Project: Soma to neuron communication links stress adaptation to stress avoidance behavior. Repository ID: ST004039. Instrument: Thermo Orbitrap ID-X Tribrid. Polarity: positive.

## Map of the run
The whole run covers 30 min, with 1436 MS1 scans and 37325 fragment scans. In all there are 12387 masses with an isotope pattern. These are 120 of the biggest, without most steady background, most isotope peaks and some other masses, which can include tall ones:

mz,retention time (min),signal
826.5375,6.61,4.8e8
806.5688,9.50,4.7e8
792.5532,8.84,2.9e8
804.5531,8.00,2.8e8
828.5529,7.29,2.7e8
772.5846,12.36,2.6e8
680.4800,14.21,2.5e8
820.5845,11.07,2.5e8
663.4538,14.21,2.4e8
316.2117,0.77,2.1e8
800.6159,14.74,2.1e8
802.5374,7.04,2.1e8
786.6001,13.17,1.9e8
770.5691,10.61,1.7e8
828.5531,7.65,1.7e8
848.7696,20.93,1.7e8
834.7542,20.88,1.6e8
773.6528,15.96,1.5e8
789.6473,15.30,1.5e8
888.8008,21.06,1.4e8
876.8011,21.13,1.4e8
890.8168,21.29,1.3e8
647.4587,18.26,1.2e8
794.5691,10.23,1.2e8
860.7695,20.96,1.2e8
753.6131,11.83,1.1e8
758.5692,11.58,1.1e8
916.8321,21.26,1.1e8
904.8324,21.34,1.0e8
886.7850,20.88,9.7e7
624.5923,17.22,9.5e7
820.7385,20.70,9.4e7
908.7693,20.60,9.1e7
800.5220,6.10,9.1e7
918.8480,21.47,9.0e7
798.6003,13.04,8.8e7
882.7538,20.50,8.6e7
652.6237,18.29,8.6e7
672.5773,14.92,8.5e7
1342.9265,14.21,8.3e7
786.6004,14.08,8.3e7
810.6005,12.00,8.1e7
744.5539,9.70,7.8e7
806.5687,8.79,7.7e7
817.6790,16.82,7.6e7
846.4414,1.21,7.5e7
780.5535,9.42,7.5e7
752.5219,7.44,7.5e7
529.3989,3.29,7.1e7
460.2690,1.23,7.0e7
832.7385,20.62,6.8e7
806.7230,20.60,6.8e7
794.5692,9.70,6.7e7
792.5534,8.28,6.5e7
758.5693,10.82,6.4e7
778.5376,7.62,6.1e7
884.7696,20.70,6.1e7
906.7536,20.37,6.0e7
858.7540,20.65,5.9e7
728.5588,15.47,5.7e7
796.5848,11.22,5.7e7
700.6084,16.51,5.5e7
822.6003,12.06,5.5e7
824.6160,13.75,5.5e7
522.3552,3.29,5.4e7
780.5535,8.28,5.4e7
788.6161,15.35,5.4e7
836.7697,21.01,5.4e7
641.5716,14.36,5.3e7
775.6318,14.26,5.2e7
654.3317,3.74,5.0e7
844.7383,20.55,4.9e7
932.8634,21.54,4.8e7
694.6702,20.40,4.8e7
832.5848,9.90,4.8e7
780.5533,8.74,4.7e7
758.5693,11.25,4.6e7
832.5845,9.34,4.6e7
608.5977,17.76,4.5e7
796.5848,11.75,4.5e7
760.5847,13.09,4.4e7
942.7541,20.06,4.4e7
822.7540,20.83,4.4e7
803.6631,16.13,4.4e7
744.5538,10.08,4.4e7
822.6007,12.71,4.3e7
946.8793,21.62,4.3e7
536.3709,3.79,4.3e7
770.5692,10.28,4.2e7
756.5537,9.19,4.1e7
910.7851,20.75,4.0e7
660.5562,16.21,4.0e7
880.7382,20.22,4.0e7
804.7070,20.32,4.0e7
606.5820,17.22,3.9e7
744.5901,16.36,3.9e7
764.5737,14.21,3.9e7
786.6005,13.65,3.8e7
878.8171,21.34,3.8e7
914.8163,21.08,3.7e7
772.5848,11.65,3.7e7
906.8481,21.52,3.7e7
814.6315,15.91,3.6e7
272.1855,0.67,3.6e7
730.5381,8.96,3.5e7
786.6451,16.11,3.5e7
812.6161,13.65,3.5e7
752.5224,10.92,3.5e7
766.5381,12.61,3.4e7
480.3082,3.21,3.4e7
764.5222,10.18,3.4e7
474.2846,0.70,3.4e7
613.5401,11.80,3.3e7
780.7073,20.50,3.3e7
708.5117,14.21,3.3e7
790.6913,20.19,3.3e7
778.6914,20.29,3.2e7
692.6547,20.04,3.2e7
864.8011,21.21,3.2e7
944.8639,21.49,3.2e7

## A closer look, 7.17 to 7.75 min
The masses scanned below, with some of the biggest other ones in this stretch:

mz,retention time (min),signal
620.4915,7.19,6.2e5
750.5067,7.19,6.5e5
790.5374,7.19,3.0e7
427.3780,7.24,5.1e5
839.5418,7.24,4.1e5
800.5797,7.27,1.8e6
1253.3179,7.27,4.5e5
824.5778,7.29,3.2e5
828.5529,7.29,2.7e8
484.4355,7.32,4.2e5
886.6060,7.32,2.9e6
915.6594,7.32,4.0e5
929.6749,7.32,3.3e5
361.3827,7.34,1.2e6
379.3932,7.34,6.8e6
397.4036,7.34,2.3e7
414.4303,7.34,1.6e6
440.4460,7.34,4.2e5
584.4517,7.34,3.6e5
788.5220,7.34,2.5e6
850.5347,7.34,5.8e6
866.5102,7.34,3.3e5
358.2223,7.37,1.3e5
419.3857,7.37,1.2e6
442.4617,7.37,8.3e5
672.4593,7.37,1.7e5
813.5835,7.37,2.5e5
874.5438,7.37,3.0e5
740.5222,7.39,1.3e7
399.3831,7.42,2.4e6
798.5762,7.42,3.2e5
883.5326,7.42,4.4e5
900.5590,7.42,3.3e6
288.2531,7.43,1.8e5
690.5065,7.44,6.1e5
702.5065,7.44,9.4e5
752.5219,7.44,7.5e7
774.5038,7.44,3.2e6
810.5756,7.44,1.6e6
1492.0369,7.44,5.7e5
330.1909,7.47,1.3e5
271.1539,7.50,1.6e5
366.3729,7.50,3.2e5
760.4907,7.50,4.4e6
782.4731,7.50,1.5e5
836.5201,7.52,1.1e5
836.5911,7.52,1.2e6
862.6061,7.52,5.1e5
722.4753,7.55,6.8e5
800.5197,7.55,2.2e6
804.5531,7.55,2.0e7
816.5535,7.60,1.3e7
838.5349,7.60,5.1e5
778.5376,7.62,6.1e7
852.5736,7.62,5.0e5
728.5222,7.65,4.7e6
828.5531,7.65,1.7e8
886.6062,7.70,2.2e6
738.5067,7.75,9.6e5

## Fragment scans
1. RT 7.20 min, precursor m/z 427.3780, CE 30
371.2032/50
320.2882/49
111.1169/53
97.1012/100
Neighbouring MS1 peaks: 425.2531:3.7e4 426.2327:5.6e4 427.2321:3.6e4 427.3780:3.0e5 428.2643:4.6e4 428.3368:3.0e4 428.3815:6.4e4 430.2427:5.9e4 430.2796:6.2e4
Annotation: The ion is C26H51O4+. (p = 0.93).
Structure candidates for C26H50O4 [M+H]+, most likely first:
  17% 2-(acetyloxy)tetracosanoic acid, CCCCCCCCCCCCCCCCCCCCCCC(OC(C)=O)C(=O)O
  5% CCCCC(C)=CCCC(C)CCC(=O)OCCCCCCCCCC(O)C(C)O
  5% 2-acetyloxy-22-methyltricosanoic acid, CC(=O)OC(CCCCCCCCCCCCCCCCCCCC(C)C)C(=O)O
  73% something else

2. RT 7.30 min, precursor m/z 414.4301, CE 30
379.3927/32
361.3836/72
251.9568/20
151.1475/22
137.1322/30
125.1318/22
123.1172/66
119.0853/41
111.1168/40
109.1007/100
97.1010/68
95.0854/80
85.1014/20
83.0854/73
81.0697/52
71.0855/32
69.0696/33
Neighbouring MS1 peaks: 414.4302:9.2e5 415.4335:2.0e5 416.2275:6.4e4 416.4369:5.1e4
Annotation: The ion is C26H56NO2+. (p = 0.98)

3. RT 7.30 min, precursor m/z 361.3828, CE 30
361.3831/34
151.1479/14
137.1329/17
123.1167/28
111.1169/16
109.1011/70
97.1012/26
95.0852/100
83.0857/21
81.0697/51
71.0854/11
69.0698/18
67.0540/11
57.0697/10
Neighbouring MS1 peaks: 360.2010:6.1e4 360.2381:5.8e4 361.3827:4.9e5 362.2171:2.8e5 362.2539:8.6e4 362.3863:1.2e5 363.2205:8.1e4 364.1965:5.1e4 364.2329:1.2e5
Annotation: Elutes with scan 2, and the two masses fit one molecule, C26H52O2, as [M+NH4]+ there and [M+H-2H2O]+ here. So this ion is probably C26H49+.

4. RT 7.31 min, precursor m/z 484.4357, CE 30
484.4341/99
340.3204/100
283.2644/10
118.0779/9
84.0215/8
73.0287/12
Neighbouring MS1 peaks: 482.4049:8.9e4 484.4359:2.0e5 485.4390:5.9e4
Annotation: The ion is C29H58NO4+. (p = 0.92) Class: Fatty Acyls.

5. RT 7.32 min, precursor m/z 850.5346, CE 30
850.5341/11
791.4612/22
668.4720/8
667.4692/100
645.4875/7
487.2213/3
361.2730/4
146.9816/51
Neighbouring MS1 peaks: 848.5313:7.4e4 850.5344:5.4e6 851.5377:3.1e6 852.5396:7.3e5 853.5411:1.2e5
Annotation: Assigned product ions: 791.4612 C45H69NaO8P+, 645.4875 C43H65O4+, 146.9816 C2H5NaO4P+. Ion C48H78NNaO8P+, likely [M+Na]+ of C48H78NO8P; structure open. (p = 0.96) Class: Glycerophospholipids.

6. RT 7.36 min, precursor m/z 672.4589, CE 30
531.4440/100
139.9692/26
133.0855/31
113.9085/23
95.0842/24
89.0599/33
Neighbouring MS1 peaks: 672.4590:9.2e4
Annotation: Best ion formula, uncertain: C36H67NO8P+. This scan alone may not settle the call.

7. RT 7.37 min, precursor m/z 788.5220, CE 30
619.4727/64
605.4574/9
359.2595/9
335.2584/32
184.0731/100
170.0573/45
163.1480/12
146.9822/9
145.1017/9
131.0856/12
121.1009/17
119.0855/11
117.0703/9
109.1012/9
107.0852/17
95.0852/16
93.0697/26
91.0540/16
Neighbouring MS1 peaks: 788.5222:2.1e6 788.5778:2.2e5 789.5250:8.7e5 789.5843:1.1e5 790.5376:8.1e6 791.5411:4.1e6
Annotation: Assigned product ions: 619.4727 C41H63O4+, 184.0731 C5H15NO4P+, 170.0573 C4H13NO4P+. Ion C45H75NO8P+, likely [M+H]+ of C45H74NO8P; structure open. (p = 0.99) Class: Glycerophospholipids.

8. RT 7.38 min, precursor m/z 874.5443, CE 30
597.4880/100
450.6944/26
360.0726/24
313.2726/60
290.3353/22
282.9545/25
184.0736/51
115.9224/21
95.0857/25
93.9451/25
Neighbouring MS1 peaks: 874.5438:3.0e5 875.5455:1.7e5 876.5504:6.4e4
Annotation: Level 3: PI 36:5 | C45H77O13P | [M+NH4]+.

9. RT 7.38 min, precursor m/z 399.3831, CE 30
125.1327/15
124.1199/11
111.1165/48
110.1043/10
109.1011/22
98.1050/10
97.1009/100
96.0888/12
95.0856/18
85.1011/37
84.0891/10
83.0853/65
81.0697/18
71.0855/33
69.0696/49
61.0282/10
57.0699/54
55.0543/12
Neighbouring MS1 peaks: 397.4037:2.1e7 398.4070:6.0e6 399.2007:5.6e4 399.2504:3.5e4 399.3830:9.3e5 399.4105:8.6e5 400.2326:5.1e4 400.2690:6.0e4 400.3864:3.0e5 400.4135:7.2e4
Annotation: Ion C25H51O3+, likely [M+H]+ of C25H50O3; structure open. (p = 0.96)

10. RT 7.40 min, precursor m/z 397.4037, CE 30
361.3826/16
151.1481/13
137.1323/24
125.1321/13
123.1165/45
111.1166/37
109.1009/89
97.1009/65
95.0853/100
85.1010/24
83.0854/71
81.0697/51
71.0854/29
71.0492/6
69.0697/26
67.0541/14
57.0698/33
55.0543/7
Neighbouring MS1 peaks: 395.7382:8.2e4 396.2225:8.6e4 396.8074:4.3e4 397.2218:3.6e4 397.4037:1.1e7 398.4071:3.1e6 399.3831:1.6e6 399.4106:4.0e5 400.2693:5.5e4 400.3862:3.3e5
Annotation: Elutes with scan 2, and together they fit one molecule, C26H52O2, as [M+NH4]+ there and [M+H]+ here. So this ion is probably C26H53O2+.

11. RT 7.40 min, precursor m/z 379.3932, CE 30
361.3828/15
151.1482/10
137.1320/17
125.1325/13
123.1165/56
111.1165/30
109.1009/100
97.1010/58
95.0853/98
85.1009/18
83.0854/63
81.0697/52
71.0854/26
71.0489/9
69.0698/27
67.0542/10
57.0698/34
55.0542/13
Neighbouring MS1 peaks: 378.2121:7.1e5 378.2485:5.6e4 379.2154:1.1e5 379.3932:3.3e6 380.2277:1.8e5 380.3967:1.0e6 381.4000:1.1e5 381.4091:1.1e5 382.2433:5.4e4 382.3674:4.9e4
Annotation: Elutes with scan 2, and the two masses fit one molecule, C26H52O2, as [M+NH4]+ there and [M+H-H2O]+ here. So this ion is probably C26H51O+.

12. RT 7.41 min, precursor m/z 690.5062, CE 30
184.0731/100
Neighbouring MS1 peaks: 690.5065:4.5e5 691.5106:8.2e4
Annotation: The ion is C37H73NO8P+. (p = 0.99)

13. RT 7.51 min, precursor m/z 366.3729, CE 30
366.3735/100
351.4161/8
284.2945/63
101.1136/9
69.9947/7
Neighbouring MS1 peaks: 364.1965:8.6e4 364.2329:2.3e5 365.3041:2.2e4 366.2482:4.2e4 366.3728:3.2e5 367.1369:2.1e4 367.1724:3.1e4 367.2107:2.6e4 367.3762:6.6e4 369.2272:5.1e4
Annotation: The ion is C24H48NO+. (p = 0.91)

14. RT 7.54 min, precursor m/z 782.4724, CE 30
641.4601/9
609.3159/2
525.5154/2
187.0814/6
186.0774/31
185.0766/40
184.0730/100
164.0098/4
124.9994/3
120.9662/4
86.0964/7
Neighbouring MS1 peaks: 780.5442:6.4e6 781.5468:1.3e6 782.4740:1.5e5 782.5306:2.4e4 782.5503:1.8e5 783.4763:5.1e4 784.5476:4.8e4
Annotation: The ion is C43H70NNaO8P+. (p = 0.98) Class: Glycerophospholipids. This ion alone may not settle the call.

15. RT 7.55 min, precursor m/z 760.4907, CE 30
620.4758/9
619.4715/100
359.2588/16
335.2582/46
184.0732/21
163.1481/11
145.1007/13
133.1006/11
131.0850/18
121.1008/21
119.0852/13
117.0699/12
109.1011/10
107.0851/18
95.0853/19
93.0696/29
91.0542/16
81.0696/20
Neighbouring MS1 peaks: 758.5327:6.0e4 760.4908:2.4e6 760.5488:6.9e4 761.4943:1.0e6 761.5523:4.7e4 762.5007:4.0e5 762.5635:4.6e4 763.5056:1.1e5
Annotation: The ion is C43H71NO8P+. (p = 1.00) Class: Glycerophospholipids.

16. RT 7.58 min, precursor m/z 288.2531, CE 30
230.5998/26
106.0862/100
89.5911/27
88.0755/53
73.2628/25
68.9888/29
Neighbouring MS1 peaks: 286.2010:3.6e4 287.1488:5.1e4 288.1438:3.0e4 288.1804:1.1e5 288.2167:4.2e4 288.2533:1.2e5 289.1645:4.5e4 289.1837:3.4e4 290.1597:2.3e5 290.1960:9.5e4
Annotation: Peaks explained: 106.0862 C4H12NO2+, 88.0755 C4H10NO+. Ion C16H34NO3+, likely [M+H]+ of C16H33NO3; structure open. (p = 0.75) The spectrum may be mixed.
Structure candidates for C16H33NO3 [M+H]+, most likely first:
  32% Lauryl diethanolamide, CCCCCCCCCCCC(=O)N(CCO)CCO
  68% something else

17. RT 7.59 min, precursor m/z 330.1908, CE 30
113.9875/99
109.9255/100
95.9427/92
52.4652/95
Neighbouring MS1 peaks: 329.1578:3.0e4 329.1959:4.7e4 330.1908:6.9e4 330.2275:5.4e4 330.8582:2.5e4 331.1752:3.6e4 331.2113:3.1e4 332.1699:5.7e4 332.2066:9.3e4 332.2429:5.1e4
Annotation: Best ion formula, uncertain: C16H28NO6+. This scan alone may not settle the call. Some main peaks are unassigned, so the spectrum may be mixed. The spectrum may be mixed.

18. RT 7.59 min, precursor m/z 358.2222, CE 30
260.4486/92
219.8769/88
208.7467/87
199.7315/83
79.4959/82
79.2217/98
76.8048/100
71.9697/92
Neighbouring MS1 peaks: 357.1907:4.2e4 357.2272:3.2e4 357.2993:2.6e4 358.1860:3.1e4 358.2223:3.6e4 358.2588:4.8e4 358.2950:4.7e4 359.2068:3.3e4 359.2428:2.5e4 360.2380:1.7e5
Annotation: Best ion formula, uncertain: C18H32NO6+. This ion alone may not settle the call. Some main peaks are unassigned, so the spectrum may be mixed. The spectrum may be mixed.

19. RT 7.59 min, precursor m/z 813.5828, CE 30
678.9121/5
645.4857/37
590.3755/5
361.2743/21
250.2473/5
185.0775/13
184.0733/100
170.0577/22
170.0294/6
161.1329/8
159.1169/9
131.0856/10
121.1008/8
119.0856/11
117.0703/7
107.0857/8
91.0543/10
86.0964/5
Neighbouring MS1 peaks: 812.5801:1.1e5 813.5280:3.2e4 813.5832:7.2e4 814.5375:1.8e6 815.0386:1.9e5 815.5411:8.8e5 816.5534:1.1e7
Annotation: Best ion formula, uncertain: C45H83NO9P+.

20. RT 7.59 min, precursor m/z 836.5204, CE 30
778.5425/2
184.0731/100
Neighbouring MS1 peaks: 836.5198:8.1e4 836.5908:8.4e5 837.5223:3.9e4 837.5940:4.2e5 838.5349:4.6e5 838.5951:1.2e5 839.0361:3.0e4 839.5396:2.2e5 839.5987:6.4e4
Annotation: The ion is C47H76NNaO8P+. (p = 0.97) Class: Glycerophospholipids. This ion alone may not settle the call.

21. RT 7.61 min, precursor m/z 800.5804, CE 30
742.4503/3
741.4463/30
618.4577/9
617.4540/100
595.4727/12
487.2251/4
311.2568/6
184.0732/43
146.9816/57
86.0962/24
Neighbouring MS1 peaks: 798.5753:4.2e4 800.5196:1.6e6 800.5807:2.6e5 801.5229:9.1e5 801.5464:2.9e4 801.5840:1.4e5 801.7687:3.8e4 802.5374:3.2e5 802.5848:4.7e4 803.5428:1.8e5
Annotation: The ion is C44H83NO9P+. (p = 0.91)

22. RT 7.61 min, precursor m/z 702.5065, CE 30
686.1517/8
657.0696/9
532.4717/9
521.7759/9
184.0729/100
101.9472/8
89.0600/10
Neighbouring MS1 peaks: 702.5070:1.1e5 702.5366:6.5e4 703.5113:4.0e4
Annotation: Lipid: PC 30:2 (C38H72NO8P, [M+H]+).

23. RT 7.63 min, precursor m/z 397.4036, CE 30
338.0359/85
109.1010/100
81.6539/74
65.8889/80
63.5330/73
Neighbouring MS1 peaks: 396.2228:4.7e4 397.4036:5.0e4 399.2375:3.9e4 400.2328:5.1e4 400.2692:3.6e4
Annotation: This mass peaks at the same time as that of scan 2, and together they fit one molecule, C26H52O2, as [M+NH4]+ there and [M+H]+ here. The ion is then C26H53O2+.

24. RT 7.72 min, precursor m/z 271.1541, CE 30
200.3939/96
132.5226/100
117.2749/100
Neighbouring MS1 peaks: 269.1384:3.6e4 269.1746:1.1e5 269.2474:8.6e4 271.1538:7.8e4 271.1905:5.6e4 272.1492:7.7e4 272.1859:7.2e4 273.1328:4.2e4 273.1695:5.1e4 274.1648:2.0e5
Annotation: Best ion formula, uncertain: C14H23O5+. This ion alone may not settle the call. Some main peaks are unassigned, so the spectrum may be mixed.

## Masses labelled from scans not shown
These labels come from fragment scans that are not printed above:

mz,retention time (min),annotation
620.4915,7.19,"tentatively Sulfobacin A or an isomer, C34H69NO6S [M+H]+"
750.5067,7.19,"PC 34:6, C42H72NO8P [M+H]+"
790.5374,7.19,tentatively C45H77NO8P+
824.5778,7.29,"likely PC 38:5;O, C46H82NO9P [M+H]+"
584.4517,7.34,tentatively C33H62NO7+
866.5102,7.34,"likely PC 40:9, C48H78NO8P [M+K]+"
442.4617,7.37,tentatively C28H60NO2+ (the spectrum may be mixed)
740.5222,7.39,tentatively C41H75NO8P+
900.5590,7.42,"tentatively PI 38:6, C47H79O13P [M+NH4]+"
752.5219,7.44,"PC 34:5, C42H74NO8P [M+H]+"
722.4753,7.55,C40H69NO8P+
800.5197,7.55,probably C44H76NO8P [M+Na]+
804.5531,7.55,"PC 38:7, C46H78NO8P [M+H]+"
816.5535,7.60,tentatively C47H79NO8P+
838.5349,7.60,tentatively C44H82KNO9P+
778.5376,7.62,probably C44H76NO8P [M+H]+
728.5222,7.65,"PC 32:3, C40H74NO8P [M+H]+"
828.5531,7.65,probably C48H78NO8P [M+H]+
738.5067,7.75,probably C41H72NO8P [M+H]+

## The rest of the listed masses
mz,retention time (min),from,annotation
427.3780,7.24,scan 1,C26H51O4+
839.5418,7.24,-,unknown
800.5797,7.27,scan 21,C44H83NO9P+
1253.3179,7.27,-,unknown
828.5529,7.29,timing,probably [M+H]+ of the molecule that gives 866.5102 (likely PC 40:9)
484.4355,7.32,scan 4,C29H58NO4+
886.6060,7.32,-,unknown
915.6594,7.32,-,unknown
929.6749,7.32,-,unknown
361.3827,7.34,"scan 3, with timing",probably [M+H-2H2O]+ of the molecule that gives 397.4036 (C26H52O2)
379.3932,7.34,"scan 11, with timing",probably [M+H-H2O]+ of the molecule that gives 397.4036 (C26H52O2)
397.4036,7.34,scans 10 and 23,"C26H53O2+, which with 419.3857, 414.4303, 379.3932 and 361.3827 fits [M+H]+ of C26H52O2"
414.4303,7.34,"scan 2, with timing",probably [M+NH4]+ of the molecule that gives 397.4036 (C26H52O2)
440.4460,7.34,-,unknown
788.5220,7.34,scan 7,probably C45H74NO8P [M+H]+
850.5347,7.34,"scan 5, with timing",probably [M+Na]+ of the molecule that gives 866.5102 (likely PC 40:9)
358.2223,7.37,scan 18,tentatively C18H32NO6+ (the spectrum may be mixed)
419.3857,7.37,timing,probably [M+Na]+ of the molecule that gives 397.4036 (C26H52O2)
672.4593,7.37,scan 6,tentatively C36H67NO8P+
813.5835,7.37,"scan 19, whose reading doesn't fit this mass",unknown
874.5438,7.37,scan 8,"PI 36:5, C45H77O13P [M+NH4]+"
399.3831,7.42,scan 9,probably C25H50O3 [M+H]+
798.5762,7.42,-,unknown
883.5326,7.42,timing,probably [M+H]+ of the molecule that gives 900.5590 (tentatively PI 38:6)
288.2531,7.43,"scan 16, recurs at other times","probably C16H33NO3 [M+H]+ (the spectrum may be mixed) (perhaps background, or a peak's tail)"
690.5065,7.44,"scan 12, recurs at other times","C37H73NO8P+ (perhaps background, or a peak's tail)"
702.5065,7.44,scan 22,"PC 30:2, C38H72NO8P [M+H]+"
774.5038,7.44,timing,probably [M+Na]+ of the molecule that gives 752.5219 (PC 34:5)
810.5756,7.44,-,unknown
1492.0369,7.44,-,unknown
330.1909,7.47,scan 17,tentatively C16H28NO6+ (the spectrum may be mixed)
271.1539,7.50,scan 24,tentatively C14H23O5+ (the spectrum may be mixed)
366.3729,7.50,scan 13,C24H48NO+
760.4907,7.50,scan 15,C43H71NO8P+
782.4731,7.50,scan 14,probably C43H70NNaO8P+
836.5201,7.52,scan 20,probably C47H76NNaO8P+
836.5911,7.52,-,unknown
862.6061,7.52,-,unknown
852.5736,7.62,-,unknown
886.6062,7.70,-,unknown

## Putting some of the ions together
- At 7.34 min, 3 masses probably come from one molecule, likely PC 40:9 (C48H78NO8P): 866.5102 [M+K]+, 828.5529 [M+H]+ and 850.5347 [M+Na]+.
- At 7.34 min, 5 masses probably come from one molecule, C26H52O2: 397.4036 [M+H]+, 419.3857 [M+Na]+, 414.4303 [M+NH4]+, 379.3932 [M+H-H2O]+ and 361.3827 [M+H-2H2O]+.
- At 7.42 min, 2 masses probably come from one molecule, tentatively PI 38:6 (C47H79O13P): 900.5590 [M+NH4]+ and 883.5326 [M+H]+.
- At 7.44 min, 2 masses probably come from one molecule, PC 34:5 (C42H74NO8P): 752.5219 [M+H]+ and 774.5038 [M+Na]+.